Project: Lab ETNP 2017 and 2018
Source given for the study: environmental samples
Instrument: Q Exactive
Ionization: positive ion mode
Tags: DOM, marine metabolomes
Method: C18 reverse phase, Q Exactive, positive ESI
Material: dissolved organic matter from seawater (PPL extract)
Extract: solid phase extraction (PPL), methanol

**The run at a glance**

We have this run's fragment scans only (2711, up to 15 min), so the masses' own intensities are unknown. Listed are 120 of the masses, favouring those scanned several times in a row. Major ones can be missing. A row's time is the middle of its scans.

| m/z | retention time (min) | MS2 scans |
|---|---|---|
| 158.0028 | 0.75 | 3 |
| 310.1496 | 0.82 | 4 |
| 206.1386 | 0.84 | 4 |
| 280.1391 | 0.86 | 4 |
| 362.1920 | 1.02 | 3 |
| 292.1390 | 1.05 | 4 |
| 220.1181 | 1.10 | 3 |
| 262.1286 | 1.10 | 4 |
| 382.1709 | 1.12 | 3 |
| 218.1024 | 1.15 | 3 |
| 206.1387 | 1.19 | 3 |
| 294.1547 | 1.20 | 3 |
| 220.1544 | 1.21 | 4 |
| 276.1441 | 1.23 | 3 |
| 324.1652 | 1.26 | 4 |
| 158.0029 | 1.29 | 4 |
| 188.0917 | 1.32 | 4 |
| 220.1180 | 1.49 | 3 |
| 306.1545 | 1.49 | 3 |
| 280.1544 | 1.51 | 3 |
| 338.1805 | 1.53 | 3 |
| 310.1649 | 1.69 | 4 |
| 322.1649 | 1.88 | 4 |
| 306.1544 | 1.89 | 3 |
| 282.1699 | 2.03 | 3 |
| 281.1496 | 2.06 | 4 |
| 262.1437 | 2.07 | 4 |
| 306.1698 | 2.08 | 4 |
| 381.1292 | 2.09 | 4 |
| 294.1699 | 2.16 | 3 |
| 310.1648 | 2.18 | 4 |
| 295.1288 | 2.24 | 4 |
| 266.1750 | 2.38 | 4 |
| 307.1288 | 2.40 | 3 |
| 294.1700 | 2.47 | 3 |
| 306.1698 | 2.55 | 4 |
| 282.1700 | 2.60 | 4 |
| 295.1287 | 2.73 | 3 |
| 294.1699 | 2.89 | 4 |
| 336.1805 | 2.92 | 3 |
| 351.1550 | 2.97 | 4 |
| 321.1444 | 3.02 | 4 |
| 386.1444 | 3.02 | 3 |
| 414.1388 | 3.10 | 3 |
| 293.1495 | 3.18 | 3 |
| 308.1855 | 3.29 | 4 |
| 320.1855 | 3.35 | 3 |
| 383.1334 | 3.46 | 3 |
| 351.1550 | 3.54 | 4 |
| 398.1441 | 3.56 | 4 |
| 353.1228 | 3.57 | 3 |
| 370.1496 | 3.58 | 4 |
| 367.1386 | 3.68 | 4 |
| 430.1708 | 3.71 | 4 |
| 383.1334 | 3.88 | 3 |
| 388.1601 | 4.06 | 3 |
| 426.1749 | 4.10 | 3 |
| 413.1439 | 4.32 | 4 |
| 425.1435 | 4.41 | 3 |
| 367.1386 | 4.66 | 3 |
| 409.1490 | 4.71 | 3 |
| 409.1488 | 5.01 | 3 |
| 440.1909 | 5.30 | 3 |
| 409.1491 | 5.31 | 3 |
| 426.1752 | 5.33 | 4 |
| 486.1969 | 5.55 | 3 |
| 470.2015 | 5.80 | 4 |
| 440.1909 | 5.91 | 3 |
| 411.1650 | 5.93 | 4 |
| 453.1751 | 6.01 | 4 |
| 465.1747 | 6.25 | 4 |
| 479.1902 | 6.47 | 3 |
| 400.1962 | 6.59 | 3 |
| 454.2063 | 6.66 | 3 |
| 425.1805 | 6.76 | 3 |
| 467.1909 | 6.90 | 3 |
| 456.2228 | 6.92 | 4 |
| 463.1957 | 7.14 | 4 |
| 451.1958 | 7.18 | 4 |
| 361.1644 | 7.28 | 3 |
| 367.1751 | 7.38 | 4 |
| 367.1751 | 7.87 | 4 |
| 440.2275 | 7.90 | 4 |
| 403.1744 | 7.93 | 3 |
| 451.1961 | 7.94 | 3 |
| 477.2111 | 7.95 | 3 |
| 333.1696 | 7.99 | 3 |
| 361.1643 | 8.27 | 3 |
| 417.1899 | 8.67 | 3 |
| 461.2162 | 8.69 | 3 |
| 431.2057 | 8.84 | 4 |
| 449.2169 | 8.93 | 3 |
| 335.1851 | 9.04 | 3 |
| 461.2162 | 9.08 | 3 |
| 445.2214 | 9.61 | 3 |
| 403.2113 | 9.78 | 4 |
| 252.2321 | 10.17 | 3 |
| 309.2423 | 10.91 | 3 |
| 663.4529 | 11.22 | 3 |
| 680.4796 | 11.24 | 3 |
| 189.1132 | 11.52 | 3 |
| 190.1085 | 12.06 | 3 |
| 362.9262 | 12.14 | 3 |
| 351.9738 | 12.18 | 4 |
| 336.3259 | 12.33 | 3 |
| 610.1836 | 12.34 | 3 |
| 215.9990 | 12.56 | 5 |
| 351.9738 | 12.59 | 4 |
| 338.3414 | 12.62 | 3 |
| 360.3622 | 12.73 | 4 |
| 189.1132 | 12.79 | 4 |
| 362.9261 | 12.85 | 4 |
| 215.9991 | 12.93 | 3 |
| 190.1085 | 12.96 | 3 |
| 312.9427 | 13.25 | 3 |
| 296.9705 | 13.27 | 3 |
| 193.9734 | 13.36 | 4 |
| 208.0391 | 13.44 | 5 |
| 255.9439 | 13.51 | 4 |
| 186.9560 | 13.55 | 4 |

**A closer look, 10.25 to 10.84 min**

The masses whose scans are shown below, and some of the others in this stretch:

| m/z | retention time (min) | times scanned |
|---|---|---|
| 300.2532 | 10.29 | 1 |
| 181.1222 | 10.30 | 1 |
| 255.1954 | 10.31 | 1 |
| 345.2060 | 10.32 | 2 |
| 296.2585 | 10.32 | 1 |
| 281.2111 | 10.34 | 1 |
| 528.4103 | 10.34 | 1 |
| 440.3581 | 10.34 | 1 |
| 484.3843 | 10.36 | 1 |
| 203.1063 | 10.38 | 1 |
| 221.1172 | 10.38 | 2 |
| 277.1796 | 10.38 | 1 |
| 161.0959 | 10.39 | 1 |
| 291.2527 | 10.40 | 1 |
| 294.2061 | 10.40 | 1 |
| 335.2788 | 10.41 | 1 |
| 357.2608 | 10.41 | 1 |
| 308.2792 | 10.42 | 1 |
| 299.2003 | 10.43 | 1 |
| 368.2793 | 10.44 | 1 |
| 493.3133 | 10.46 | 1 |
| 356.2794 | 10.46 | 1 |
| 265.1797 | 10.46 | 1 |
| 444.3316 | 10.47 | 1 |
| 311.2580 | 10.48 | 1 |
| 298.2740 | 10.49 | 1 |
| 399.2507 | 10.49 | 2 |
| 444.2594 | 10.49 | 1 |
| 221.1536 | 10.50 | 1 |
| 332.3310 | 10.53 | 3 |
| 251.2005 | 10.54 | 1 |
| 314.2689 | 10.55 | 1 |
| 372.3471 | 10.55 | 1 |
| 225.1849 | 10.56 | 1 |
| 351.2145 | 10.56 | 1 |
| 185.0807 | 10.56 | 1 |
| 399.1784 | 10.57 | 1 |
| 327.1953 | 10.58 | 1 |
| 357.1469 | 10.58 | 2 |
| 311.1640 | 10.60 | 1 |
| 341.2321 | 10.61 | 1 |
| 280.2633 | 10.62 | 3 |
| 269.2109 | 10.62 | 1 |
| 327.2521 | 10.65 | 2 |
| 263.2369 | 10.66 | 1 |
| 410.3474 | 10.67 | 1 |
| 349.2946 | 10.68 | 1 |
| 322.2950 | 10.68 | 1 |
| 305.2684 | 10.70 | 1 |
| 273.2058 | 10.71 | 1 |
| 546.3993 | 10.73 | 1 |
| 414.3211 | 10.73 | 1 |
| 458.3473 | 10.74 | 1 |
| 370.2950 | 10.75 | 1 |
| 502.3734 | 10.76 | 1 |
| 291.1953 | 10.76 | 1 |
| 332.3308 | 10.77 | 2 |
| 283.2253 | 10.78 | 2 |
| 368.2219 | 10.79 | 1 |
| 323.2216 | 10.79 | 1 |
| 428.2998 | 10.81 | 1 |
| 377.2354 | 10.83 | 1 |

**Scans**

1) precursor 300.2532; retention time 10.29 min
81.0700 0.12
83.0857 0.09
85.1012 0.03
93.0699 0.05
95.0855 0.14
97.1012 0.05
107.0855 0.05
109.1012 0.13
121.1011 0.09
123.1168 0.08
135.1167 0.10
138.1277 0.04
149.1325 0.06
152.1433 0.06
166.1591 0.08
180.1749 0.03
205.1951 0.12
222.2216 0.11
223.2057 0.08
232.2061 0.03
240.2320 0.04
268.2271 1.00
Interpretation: Likely formula C17H33NO3 ([M+H]+, ion C17H34NO3+).
Peak assignments: 81.0700 = C6H9+; 83.0857 = C6H11+; 93.0699 = C7H9+; 95.0855 = C7H11+; 97.1012 = C7H13+; 107.0855 = C8H11+; 109.1012 = C8H13+; 121.1011 = C9H13+; 123.1168 = C9H15+; 135.1167 = C10H15+; 138.1277 = C9H16N+; 149.1325 = C11H17+; 152.1433 = C10H18N+; 166.1591 = C11H20N+; 205.1951 = C15H25+; 222.2216 = C15H28N+ (C2H6O3 lost); 223.2057 = C15H27O+ (C2H7NO2 lost); 268.2271 = C16H30NO2+ (CH4O lost)

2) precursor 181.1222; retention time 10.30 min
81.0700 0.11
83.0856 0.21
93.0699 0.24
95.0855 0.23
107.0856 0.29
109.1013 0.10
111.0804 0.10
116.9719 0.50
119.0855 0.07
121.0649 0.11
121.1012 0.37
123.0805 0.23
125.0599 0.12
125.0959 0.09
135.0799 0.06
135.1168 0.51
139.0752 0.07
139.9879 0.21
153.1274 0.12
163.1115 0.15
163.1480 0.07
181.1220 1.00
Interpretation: Composition C11H17O2+; not identified further.
Peak assignments: 81.0700 = C6H9+; 83.0856 = C6H11+ (C5H6O2 lost); 93.0699 = C7H9+ (C4H8O2 lost); 95.0855 = C7H11+ (C4H6O2 lost); 107.0856 = C8H11+ (C3H6O2 lost); 109.1013 = C8H13+ (C3H4O2 lost); 111.0804 = C7H11O+ (C4H6O lost); 119.0855 = C9H11+ (C2H6O2 lost); 121.0649 = C8H9O+ (C3H8O lost); 121.1012 = C9H13+ (C2H4O2 lost); 123.0805 = C8H11O+ (C3H6O lost); 125.0599 = C7H9O2+ (C4H8 lost); 125.0959 = C8H13O+ (C3H4O lost); 135.0799 = C9H11O+ (C2H6O lost); 135.1168 = C10H15+ (CH2O2 lost); 139.0752 = C8H11O2+ (C3H6 lost); 153.1274 = C10H17O+ (CO lost); 163.1115 = C11H15O+ (H2O lost); 181.1220 = precursor

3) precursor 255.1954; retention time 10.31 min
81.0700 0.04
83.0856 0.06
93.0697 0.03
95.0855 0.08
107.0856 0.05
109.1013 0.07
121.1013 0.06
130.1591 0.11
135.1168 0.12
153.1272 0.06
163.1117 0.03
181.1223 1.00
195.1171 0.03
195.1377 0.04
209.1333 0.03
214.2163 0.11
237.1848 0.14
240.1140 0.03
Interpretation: Composition C15H27O3+; not identified further.
Peak assignments: 83.0856 = C6H11+; 95.0855 = C7H11+; 107.0856 = C8H11+; 109.1013 = C8H13+; 121.1013 = C9H13+; 135.1168 = C10H15+; 153.1272 = C10H17O+; 181.1223 = C11H17O2+ (C4H10O lost); 195.1377 = C12H19O2+ (C3H8O lost); 237.1848 = C15H25O2+ (H2O lost)

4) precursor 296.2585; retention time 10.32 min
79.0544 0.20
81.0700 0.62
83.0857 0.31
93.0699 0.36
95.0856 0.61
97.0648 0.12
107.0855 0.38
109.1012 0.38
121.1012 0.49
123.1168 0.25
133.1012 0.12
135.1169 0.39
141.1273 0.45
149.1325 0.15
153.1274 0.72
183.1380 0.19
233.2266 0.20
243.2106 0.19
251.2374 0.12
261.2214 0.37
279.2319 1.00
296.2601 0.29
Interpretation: Composition C18H34NO2+; not identified further.
Peak assignments: 79.0544 = C6H7+; 81.0700 = C6H9+; 83.0857 = C6H11+; 93.0699 = C7H9+; 95.0856 = C7H11+; 97.0648 = C6H9O+; 107.0855 = C8H11+; 109.1012 = C8H13+; 121.1012 = C9H13+; 123.1168 = C9H15+; 133.1012 = C10H13+; 135.1169 = C10H15+; 141.1273 = C9H17O+; 149.1325 = C11H17+; 153.1274 = C10H17O+; 183.1380 = C11H19O2+; 233.2266 = C17H29+ (CH5NO2 lost); 243.2106 = C18H27+ (2 H2O + NH3 lost); 251.2374 = C17H31O+ (CH3NO lost); 261.2214 = C18H29O+ (H2O + NH3 lost); 279.2319 = C18H31O2+ (NH3 lost); 296.2601 = precursor

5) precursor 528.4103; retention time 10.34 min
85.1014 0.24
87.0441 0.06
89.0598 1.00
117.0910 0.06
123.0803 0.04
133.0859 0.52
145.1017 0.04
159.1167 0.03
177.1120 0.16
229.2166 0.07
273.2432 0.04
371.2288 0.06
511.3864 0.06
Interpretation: Likely formula C26H54O9 ([M+NH4]+, ion C26H58NO9+). Likely class: Organooxygen compounds.
Structure candidates for C26H54O9 [M+NH4]+, most likely first: CCCCCCCCCCOCCOCCOCCOCCOCCOCCOCCOCCO 46%; CC(C)CCCCCCCOCCOCCOCCOCCOCCOCCOCCOCCO 5%; other 49%
Peak assignments: 85.1014 = C6H13+; 87.0441 = C4H7O2+; 89.0598 = C4H9O2+; 117.0910 = C6H13O2+; 133.0859 = C6H13O3+; 177.1120 = C8H17O4+; 229.2166 = C14H29O2+; 273.2432 = C16H33O3+; 371.2288 = C16H35O9+

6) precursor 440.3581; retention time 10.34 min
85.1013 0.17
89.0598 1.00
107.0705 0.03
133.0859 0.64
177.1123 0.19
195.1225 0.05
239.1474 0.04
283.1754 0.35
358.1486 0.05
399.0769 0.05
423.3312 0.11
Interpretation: Likely formula C22H46O7 ([M+NH4]+, ion C22H50NO7+).
Structure candidates for C22H46O7 [M+NH4]+, most likely first: CCCCCCCCCCOCCOCCOCCOCCOCCOCCO 44%; CC(C)CCCCCCCOCCOCCOCCOCCOCCOCCO 5%; other 51%
Peak assignments: 85.1013 = C6H13+; 89.0598 = C4H9O2+; 133.0859 = C6H13O3+; 177.1123 = C8H17O4+; 195.1225 = C8H19O5+; 283.1754 = C12H27O7+; 423.3312 = C22H47O7+ (NH3 lost)

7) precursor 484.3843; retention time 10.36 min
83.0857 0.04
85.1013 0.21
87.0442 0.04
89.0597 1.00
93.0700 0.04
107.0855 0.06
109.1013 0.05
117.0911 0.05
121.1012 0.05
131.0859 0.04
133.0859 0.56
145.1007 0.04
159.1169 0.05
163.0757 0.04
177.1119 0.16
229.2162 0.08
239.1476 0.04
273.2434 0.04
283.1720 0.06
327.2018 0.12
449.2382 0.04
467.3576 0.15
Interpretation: Likely formula C24H50O8 ([M+NH4]+, ion C24H54NO8+). Likely class: Organooxygen compounds.
Structure candidates for C24H50O8 [M+NH4]+, most likely first: CCCCCCCCCCOCCOCCOCCOCCOCCOCCOCCO 50%; other 50%
Peak assignments: 85.1013 = C6H13+; 89.0597 = C4H9O2+; 107.0855 = C8H11+; 109.1013 = C8H13+; 117.0911 = C6H13O2+; 121.1012 = C9H13+; 133.0859 = C6H13O3+; 159.1169 = C12H15+; 177.1119 = C8H17O4+; 229.2162 = C14H29O2+; 327.2018 = C14H31O8+; 467.3576 = C24H51O8+ (NH3 lost)

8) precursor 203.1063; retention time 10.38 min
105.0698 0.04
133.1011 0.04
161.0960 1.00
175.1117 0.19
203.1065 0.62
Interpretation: Composition C13H15O2+; not identified further.
Peak assignments: 161.0960 = C11H13O+ (C2H2O lost); 175.1117 = C12H15O+ (CO lost); 203.1065 = precursor

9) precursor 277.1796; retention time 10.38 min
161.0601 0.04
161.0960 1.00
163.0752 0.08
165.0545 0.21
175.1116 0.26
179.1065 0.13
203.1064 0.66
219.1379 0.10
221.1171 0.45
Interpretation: Composition C17H25O3+; not identified further.
Peak assignments: 161.0601 = C10H9O2+; 161.0960 = C11H13O+; 163.0752 = C10H11O2+; 165.0545 = C9H9O3+; 175.1116 = C12H15O+; 179.1065 = C11H15O2+ (C6H10O lost); 203.1064 = C13H15O2+ (C4H10O lost); 219.1379 = C14H19O2+ (C3H6O lost); 221.1171 = C13H17O3+ (C4H8 lost)

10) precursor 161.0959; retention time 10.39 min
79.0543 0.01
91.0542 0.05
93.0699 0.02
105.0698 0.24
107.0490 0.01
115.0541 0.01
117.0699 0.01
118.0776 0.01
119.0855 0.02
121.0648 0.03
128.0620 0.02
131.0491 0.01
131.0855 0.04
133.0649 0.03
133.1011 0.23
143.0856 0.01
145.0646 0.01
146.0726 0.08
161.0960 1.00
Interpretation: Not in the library, but it fragments like 4-Phenyl-3-buten-2-one (CC(=O)C=Cc1ccccc1) offset by +14.0157 = +CH2. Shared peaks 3, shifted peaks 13. Formula C11H12O, [M+H]+. Most simply one more CH2 (methylated form or homolog), position undetermined. The link is tentative.
Peak assignments: 79.0543 = C6H7+ (C5H6O lost); 91.0542 = C7H7+ (C4H6O lost); 93.0699 = C7H9+ (C4H4O lost); 105.0698 = C8H9+ (C3H4O lost); 107.0490 = C7H7O+ (C4H6 lost); 115.0541 = C9H7+ (C2H6O lost); 117.0699 = C9H9+ (C2H4O lost); 119.0855 = C9H11+ (C2H2O lost); 121.0648 = C8H9O+ (C3H4 lost); 131.0491 = C9H7O+ (C2H6 lost); 131.0855 = C10H11+ (CH2O lost); 133.1011 = C10H13+ (CO lost); 143.0856 = C11H11+ (H2O lost); 145.0646 = C10H9O+ (CH4 lost); 146.0726 = C10H10O+•; 161.0960 = precursor

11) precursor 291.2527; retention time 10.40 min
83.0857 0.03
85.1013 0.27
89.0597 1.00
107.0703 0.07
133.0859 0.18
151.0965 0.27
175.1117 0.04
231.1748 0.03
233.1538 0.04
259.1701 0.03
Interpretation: Likely formula C16H34O4 ([M+H]+, ion C16H35O4+). Likely class: Organooxygen compounds.
Peak assignments: 85.1013 = C6H13+; 107.0703 = C4H11O3+; 151.0965 = C6H15O4+

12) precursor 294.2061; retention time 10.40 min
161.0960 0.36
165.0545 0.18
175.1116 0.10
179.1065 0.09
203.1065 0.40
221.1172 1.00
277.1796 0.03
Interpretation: Composition C17H28NO3+; not identified further. Likely class: Benzene and substituted derivatives.
Peak assignments: 161.0960 = C11H13O+; 165.0545 = C9H9O3+; 175.1116 = C12H15O+; 179.1065 = C11H15O2+; 221.1172 = C13H17O3+ (C4H11N lost)

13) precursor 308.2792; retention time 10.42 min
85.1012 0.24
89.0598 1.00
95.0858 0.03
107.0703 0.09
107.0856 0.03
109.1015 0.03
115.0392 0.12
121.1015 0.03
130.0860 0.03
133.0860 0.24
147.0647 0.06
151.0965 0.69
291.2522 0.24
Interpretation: Comes out with scan 11, and together they fit one molecule, C16H34O4, as [M+H]+ there and [M+NH4]+ here. [M+NH4]+ of C16H34O4; a weak lead is 2-[2-(2-decoxyethoxy)ethoxy]ethanol, CCCCCCCCCCOCCOCCOCCO or something close to it. Likely class: Organooxygen compounds.
Peak assignments: 85.1012 = C6H13+; 107.0703 = C4H11O3+; 151.0965 = C6H15O4+; 291.2522 = C16H35O4+ (NH3 lost)

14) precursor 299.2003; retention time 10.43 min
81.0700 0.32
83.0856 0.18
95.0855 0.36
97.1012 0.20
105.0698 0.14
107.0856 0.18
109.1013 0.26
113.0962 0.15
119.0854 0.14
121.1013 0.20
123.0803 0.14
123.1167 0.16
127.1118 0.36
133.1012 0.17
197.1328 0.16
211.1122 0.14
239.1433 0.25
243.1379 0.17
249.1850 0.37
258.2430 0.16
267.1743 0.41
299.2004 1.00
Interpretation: Composition C20H27O2+; not identified further.
Peak assignments: 81.0700 = C6H9+; 83.0856 = C6H11+; 95.0855 = C7H11+; 97.1012 = C7H13+; 105.0698 = C8H9+; 107.0856 = C8H11+; 109.1013 = C8H13+; 113.0962 = C7H13O+; 119.0854 = C9H11+; 121.1013 = C9H13+; 123.0803 = C8H11O+; 123.1167 = C9H15+; 127.1118 = C8H15O+; 133.1012 = C10H13+; 197.1328 = C15H17+; 211.1122 = C15H15O+ (C5H12O lost); 239.1433 = C17H19O+ (C3H8O lost); 243.1379 = C16H19O2+ (C4H8 lost); 249.1850 = C16H25O2+ (C4H2 lost); 267.1743 = C19H23O+ (CH4O lost); 299.2004 = precursor

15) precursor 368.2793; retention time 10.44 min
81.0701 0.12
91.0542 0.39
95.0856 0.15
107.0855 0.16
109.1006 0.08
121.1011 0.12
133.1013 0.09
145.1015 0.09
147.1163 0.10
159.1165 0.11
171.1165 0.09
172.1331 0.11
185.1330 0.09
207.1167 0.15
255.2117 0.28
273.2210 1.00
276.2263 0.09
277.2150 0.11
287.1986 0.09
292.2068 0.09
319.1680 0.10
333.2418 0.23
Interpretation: Likely formula C21H34O4 ([M+NH4]+, ion C21H38NO4+).
Peak assignments: 81.0701 = C6H9+; 91.0542 = C7H7+; 95.0856 = C7H11+; 107.0855 = C8H11+; 109.1006 = C8H13+; 121.1011 = C9H13+; 133.1013 = C10H13+; 145.1015 = C11H13+; 147.1163 = C11H15+; 159.1165 = C12H15+; 171.1165 = C13H15+; 172.1331 = C9H18NO2+; 185.1330 = C14H17+; 255.2117 = C19H27+; 273.2210 = C19H29O+; 333.2418 = C21H33O3+ (H2O + NH3 lost)

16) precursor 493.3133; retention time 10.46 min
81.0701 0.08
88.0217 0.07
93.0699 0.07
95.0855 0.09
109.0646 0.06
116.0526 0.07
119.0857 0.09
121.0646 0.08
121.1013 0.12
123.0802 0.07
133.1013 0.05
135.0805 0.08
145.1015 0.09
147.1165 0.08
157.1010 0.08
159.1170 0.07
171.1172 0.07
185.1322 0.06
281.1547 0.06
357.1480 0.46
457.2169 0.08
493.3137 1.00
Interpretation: Composition C26H46NaO7+; not identified further. Likely class: Benzene and substituted derivatives. This ion alone may not settle the call.
Peak assignments: 81.0701 = C6H9+; 93.0699 = C7H9+; 95.0855 = C7H11+; 109.0646 = C7H9O+; 119.0857 = C9H11+; 121.0646 = C8H9O+; 121.1013 = C9H13+; 123.0802 = C8H11O+; 133.1013 = C10H13+; 135.0805 = C9H11O+; 145.1015 = C11H13+; 147.1165 = C11H15+; 157.1010 = C12H13+; 159.1170 = C12H15+; 171.1172 = C13H15+; 185.1322 = C14H17+; 493.3137 = precursor

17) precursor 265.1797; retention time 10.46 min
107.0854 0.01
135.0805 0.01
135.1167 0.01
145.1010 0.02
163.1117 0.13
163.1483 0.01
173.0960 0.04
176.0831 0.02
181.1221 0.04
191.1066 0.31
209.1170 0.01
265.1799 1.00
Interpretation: Composition C16H25O3+; not identified further.
Peak assignments: 107.0854 = C8H11+; 135.0805 = C9H11O+; 145.1010 = C11H13+; 163.1117 = C11H15O+; 181.1221 = C11H17O2+ (C5H8O lost); 191.1066 = C12H15O2+ (C4H10O lost); 209.1170 = C12H17O3+ (C4H8 lost); 265.1799 = precursor

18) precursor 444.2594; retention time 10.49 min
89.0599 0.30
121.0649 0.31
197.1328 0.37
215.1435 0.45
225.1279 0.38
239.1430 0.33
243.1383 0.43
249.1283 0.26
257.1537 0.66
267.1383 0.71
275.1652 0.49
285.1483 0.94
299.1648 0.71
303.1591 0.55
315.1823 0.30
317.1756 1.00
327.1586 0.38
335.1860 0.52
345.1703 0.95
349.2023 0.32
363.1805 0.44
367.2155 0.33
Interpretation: Composition C22H38NO8+; not identified further.
Peak assignments: 89.0599 = C4H9O2+; 121.0649 = C8H9O+; 197.1328 = C15H17+; 215.1435 = C15H19O+; 225.1279 = C16H17O+; 239.1430 = C17H19O+; 243.1383 = C16H19O2+; 299.1648 = C19H23O3+; 315.1823 = C19H25NO3+•; 317.1756 = C19H25O4+; 327.1586 = C20H23O4+; 335.1860 = C19H27O5+; 345.1703 = C20H25O5+; 363.1805 = C20H27O6+

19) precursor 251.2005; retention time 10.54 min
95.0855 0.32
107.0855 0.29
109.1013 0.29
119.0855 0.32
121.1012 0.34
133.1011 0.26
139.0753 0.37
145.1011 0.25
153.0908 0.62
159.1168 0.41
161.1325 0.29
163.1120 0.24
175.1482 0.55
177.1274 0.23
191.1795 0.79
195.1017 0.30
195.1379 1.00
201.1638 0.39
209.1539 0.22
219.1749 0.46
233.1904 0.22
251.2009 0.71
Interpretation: Likely formula C16H26O2 ([M+H]+, ion C16H27O2+).
Peak assignments: 95.0855 = C7H11+; 107.0855 = C8H11+; 109.1013 = C8H13+; 119.0855 = C9H11+; 121.1012 = C9H13+; 133.1011 = C10H13+; 139.0753 = C8H11O2+; 153.0908 = C9H13O2+ (C7H14 lost); 161.1325 = C12H17+ (C4H10O2 lost); 163.1120 = C11H15O+ (C5H12O lost); 175.1482 = C13H19+ (C3H8O2 lost); 177.1274 = C12H17O+ (C4H10O lost); 191.1795 = C14H23+ (C2H4O2 lost); 195.1379 = C12H19O2+ (C4H8 lost); 201.1638 = C15H21+; 209.1539 = C13H21O2+ (C3H6 lost); 219.1749 = C15H23O+ (CH4O lost); 233.1904 = C16H25O+ (H2O lost); 251.2009 = precursor

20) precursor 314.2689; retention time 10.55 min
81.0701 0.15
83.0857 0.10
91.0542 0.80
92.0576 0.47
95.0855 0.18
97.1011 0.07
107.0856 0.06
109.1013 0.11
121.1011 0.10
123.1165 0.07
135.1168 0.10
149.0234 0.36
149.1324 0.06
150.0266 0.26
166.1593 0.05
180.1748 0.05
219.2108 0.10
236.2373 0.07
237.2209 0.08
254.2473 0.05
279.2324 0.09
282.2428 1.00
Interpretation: Likely formula C18H35NO3 ([M+H]+, ion C18H36NO3+).
Peak assignments: 81.0701 = C6H9+; 83.0857 = C6H11+; 91.0542 = C7H7+; 95.0855 = C7H11+; 97.1011 = C7H13+; 107.0856 = C8H11+; 109.1013 = C8H13+; 121.1011 = C9H13+; 123.1165 = C9H15+; 135.1168 = C10H15+; 149.1324 = C11H17+; 166.1593 = C11H20N+; 180.1748 = C12H22N+; 219.2108 = C16H27+; 236.2373 = C16H30N+ (C2H6O3 lost); 237.2209 = C16H29O+ (C2H7NO2 lost); 254.2473 = C16H32NO+ (C2H4O2 lost); 279.2324 = C18H31O2+ (H2O + NH3 lost); 282.2428 = C17H32NO2+ (CH4O lost)

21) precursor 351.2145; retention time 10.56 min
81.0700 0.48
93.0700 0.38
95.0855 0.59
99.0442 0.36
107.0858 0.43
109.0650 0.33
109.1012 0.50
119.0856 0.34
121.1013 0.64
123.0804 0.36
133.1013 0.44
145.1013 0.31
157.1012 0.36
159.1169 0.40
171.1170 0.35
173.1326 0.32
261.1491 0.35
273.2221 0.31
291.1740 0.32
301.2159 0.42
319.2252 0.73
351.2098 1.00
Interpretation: Best ion formula, uncertain: C18H32NaO5+. This ion alone may not settle the call.
Peak assignments: 81.0700 = C6H9+; 93.0700 = C7H9+; 95.0855 = C7H11+; 99.0442 = C5H7O2+; 107.0858 = C8H11+; 109.0650 = C7H9O+; 109.1012 = C8H13+; 119.0856 = C9H11+; 121.1013 = C9H13+; 123.0804 = C8H11O+; 133.1013 = C10H13+; 145.1013 = C11H13+; 157.1012 = C12H13+; 159.1169 = C12H15+; 171.1170 = C13H15+; 173.1326 = C13H17+

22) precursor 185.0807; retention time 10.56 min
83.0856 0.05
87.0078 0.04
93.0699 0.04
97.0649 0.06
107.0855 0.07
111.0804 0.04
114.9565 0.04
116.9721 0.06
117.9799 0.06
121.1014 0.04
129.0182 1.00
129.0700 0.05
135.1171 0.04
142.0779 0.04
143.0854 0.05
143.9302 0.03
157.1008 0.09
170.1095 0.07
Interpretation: Likely formula C9H12O4 ([M+H]+, ion C9H13O4+).
Peak assignments: 83.0856 = C6H11+; 87.0078 = C3H3O3+ (C6H10O lost); 93.0699 = C7H9+ (C2H4O4 lost); 97.0649 = C6H9O+ (C3H4O3 lost); 107.0855 = C8H11+ (CH2O4 lost); 111.0804 = C7H11O+ (C2H2O3 lost); 129.0182 = C5H5O4+ (C4H8 lost)

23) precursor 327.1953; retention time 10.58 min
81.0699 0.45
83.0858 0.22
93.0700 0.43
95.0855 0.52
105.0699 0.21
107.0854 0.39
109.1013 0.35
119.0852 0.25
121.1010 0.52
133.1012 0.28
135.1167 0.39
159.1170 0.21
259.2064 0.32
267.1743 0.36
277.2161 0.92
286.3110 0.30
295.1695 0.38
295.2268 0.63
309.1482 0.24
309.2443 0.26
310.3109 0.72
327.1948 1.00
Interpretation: Best ion formula, uncertain: C21H27O3+.
Peak assignments: 81.0699 = C6H9+; 83.0858 = C6H11+; 93.0700 = C7H9+; 95.0855 = C7H11+; 105.0699 = C8H9+; 107.0854 = C8H11+; 109.1013 = C8H13+; 119.0852 = C9H11+; 121.1010 = C9H13+; 133.1012 = C10H13+; 135.1167 = C10H15+; 159.1170 = C12H15+; 267.1743 = C19H23O+ (C2H4O2 lost); 295.1695 = C20H23O2+ (CH4O lost); 327.1948 = precursor

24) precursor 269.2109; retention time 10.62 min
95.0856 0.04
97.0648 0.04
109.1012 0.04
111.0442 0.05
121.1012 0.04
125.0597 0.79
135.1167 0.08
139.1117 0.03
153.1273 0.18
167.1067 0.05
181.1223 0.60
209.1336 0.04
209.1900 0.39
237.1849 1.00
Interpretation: Likely formula C16H28O3 ([M+H]+, ion C16H29O3+).
Peak assignments: 111.0442 = C6H7O2+; 125.0597 = C7H9O2+; 135.1167 = C10H15+; 153.1273 = C10H17O+; 167.1067 = C10H15O2+; 181.1223 = C11H17O2+ (C5H12O lost); 209.1900 = C14H25O+ (C2H4O2 lost); 237.1849 = C15H25O2+ (CH4O lost)

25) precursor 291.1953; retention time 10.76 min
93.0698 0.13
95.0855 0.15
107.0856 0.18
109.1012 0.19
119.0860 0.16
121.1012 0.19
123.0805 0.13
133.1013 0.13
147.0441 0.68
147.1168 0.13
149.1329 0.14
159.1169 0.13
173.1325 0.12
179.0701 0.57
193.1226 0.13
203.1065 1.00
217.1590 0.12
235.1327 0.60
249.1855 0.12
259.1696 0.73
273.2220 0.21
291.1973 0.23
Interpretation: [M+H]+ of C18H26O3; a weak lead is COC(=O)C=Cc1cc(C(C)(C)C)c(O)c(C(C)(C)C)c1 or something close to it.
Structure candidates for C18H26O3 [M+H]+, most likely first: COC(=O)C=Cc1cc(C(C)(C)C)c(O)c(C(C)(C)C)c1 27%; COC(=O)C=Cc1cc(C(C)(C)C)cc(C(C)(C)C)c1O 3%; other 70%
Peak assignments: 93.0698 = C7H9+; 95.0855 = C7H11+; 107.0856 = C8H11+; 109.1012 = C8H13+; 119.0860 = C9H11+; 121.1012 = C9H13+; 123.0805 = C8H11O+; 133.1013 = C10H13+; 147.0441 = C9H7O2+; 147.1168 = C11H15+; 149.1329 = C11H17+; 159.1169 = C12H15+; 173.1325 = C13H17+; 179.0701 = C10H11O3+; 193.1226 = C12H17O2+ (C6H10O lost); 203.1065 = C13H15O2+ (C5H12O lost); 217.1590 = C15H21O+ (C3H6O2 lost); 235.1327 = C14H19O3+ (C4H8 lost); 249.1855 = C16H25O2+ (C2H2O lost); 259.1696 = C17H23O2+ (CH4O lost); 291.1973 = precursor

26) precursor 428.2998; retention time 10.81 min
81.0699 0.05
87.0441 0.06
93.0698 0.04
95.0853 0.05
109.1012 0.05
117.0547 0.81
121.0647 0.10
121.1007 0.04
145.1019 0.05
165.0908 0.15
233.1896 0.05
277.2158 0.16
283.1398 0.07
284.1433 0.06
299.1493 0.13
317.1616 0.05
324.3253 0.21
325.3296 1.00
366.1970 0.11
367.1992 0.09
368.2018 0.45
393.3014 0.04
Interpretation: Composition C23H42NO6+; not identified further.

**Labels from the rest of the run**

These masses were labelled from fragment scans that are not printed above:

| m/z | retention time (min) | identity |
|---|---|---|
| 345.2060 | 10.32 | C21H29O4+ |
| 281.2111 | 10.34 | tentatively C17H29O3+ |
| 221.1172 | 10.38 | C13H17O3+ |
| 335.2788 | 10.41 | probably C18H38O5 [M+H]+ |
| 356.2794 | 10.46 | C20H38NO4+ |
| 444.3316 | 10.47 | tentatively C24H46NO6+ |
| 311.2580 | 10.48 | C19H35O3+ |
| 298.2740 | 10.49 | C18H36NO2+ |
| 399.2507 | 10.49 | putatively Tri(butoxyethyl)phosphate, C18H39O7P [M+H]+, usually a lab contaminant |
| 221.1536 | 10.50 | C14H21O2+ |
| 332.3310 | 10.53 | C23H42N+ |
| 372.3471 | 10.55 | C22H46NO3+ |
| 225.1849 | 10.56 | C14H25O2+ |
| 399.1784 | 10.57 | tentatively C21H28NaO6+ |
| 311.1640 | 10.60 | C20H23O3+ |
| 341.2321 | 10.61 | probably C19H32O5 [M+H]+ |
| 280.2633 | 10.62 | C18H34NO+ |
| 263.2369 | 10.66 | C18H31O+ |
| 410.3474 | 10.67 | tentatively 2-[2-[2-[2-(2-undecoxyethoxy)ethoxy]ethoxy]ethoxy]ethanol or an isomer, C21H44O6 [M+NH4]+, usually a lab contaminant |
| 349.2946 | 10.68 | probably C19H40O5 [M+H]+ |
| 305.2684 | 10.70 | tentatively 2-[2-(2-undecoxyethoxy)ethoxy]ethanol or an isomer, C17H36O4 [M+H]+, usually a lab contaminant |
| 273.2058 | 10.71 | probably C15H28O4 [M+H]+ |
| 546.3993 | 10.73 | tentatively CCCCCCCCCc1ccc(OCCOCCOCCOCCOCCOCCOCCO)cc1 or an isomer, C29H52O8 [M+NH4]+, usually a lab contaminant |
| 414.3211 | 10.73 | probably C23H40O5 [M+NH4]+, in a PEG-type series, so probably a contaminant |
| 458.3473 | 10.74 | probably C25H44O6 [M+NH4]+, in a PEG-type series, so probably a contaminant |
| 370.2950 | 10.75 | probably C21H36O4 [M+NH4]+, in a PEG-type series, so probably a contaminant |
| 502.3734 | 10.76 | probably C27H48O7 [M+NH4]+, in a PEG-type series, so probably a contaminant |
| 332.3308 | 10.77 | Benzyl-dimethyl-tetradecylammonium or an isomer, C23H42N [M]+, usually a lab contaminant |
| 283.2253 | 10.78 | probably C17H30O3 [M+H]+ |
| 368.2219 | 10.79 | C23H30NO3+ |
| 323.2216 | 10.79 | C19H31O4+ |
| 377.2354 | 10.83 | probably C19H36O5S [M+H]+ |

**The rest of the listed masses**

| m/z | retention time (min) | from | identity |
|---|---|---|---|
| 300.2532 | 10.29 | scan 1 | probably C17H33NO3 [M+H]+ |
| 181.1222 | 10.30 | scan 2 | C11H17O2+ |
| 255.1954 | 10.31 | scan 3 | C15H27O3+ |
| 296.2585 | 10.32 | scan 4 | C18H34NO2+ |
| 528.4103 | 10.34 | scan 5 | probably C26H54O9 [M+NH4]+, in a PEG-type series, so probably a contaminant |
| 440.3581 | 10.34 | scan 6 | probably C22H46O7 [M+NH4]+, in a PEG-type series, so probably a contaminant |
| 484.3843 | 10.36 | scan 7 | probably C24H50O8 [M+NH4]+, in a PEG-type series, so probably a contaminant |
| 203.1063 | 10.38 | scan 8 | C13H15O2+ |
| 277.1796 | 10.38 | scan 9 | C17H25O3+ |
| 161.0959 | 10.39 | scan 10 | probably C11H12O [M+H]+ |
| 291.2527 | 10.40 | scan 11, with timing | probably [M+H]+ of the molecule that gives 308.2792 (tentatively 2-[2-(2-decoxyethoxy)ethoxy]ethanol or an isomer), usually a lab contaminant |
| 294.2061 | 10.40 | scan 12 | C17H28NO3+ |
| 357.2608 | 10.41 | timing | probably [M+Na]+ of the molecule that gives 335.2788 (C18H38O5) |
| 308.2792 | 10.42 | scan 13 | tentatively 2-[2-(2-decoxyethoxy)ethoxy]ethanol or an isomer, C16H34O4 [M+NH4]+, usually a lab contaminant |
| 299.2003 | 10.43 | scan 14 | C20H27O2+ |
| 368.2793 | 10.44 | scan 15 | probably C21H34O4 [M+NH4]+ |
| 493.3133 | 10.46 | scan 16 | probably C26H46NaO7+ |
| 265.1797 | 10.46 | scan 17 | C16H25O3+ |
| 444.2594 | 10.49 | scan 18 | C22H38NO8+ |
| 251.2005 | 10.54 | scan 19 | probably C16H26O2 [M+H]+ |
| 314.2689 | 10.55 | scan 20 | probably C18H35NO3 [M+H]+ |
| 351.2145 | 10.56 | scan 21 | tentatively C18H32NaO5+ |
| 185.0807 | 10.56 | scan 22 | probably C9H12O4 [M+H]+ |
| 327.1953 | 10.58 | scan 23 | tentatively C21H27O3+ |
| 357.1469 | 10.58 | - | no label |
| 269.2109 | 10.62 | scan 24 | probably C16H28O3 [M+H]+ |
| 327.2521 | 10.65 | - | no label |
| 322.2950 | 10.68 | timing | probably [M+NH4]+ of the molecule that gives 305.2684 (tentatively 2-[2-(2-undecoxyethoxy)ethoxy]ethanol or an isomer), usually a lab contaminant |
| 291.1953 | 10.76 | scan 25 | tentatively COC(=O)C=Cc1cc(C(C)(C)C)c(O)c(C(C)(C)C)c1 or an isomer, C18H26O3 [M+H]+, usually a lab contaminant |
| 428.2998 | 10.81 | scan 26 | probably C23H42NO6+ |

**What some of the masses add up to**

- At 10.41 min, 2 masses probably come from one molecule, C18H38O5: 335.2788 [M+H]+ and 357.2608 [M+Na]+.
- At 10.42 min, 2 masses probably come from one molecule, tentatively 2-[2-(2-decoxyethoxy)ethoxy]ethanol or an isomer (C16H34O4), usually a lab contaminant: 308.2792 [M+NH4]+ and 291.2527 [M+H]+.
- At 10.70 min, 2 masses probably come from one molecule, tentatively 2-[2-(2-undecoxyethoxy)ethoxy]ethanol or an isomer (C17H36O4), usually a lab contaminant: 305.2684 [M+H]+ and 322.2950 [M+NH4]+.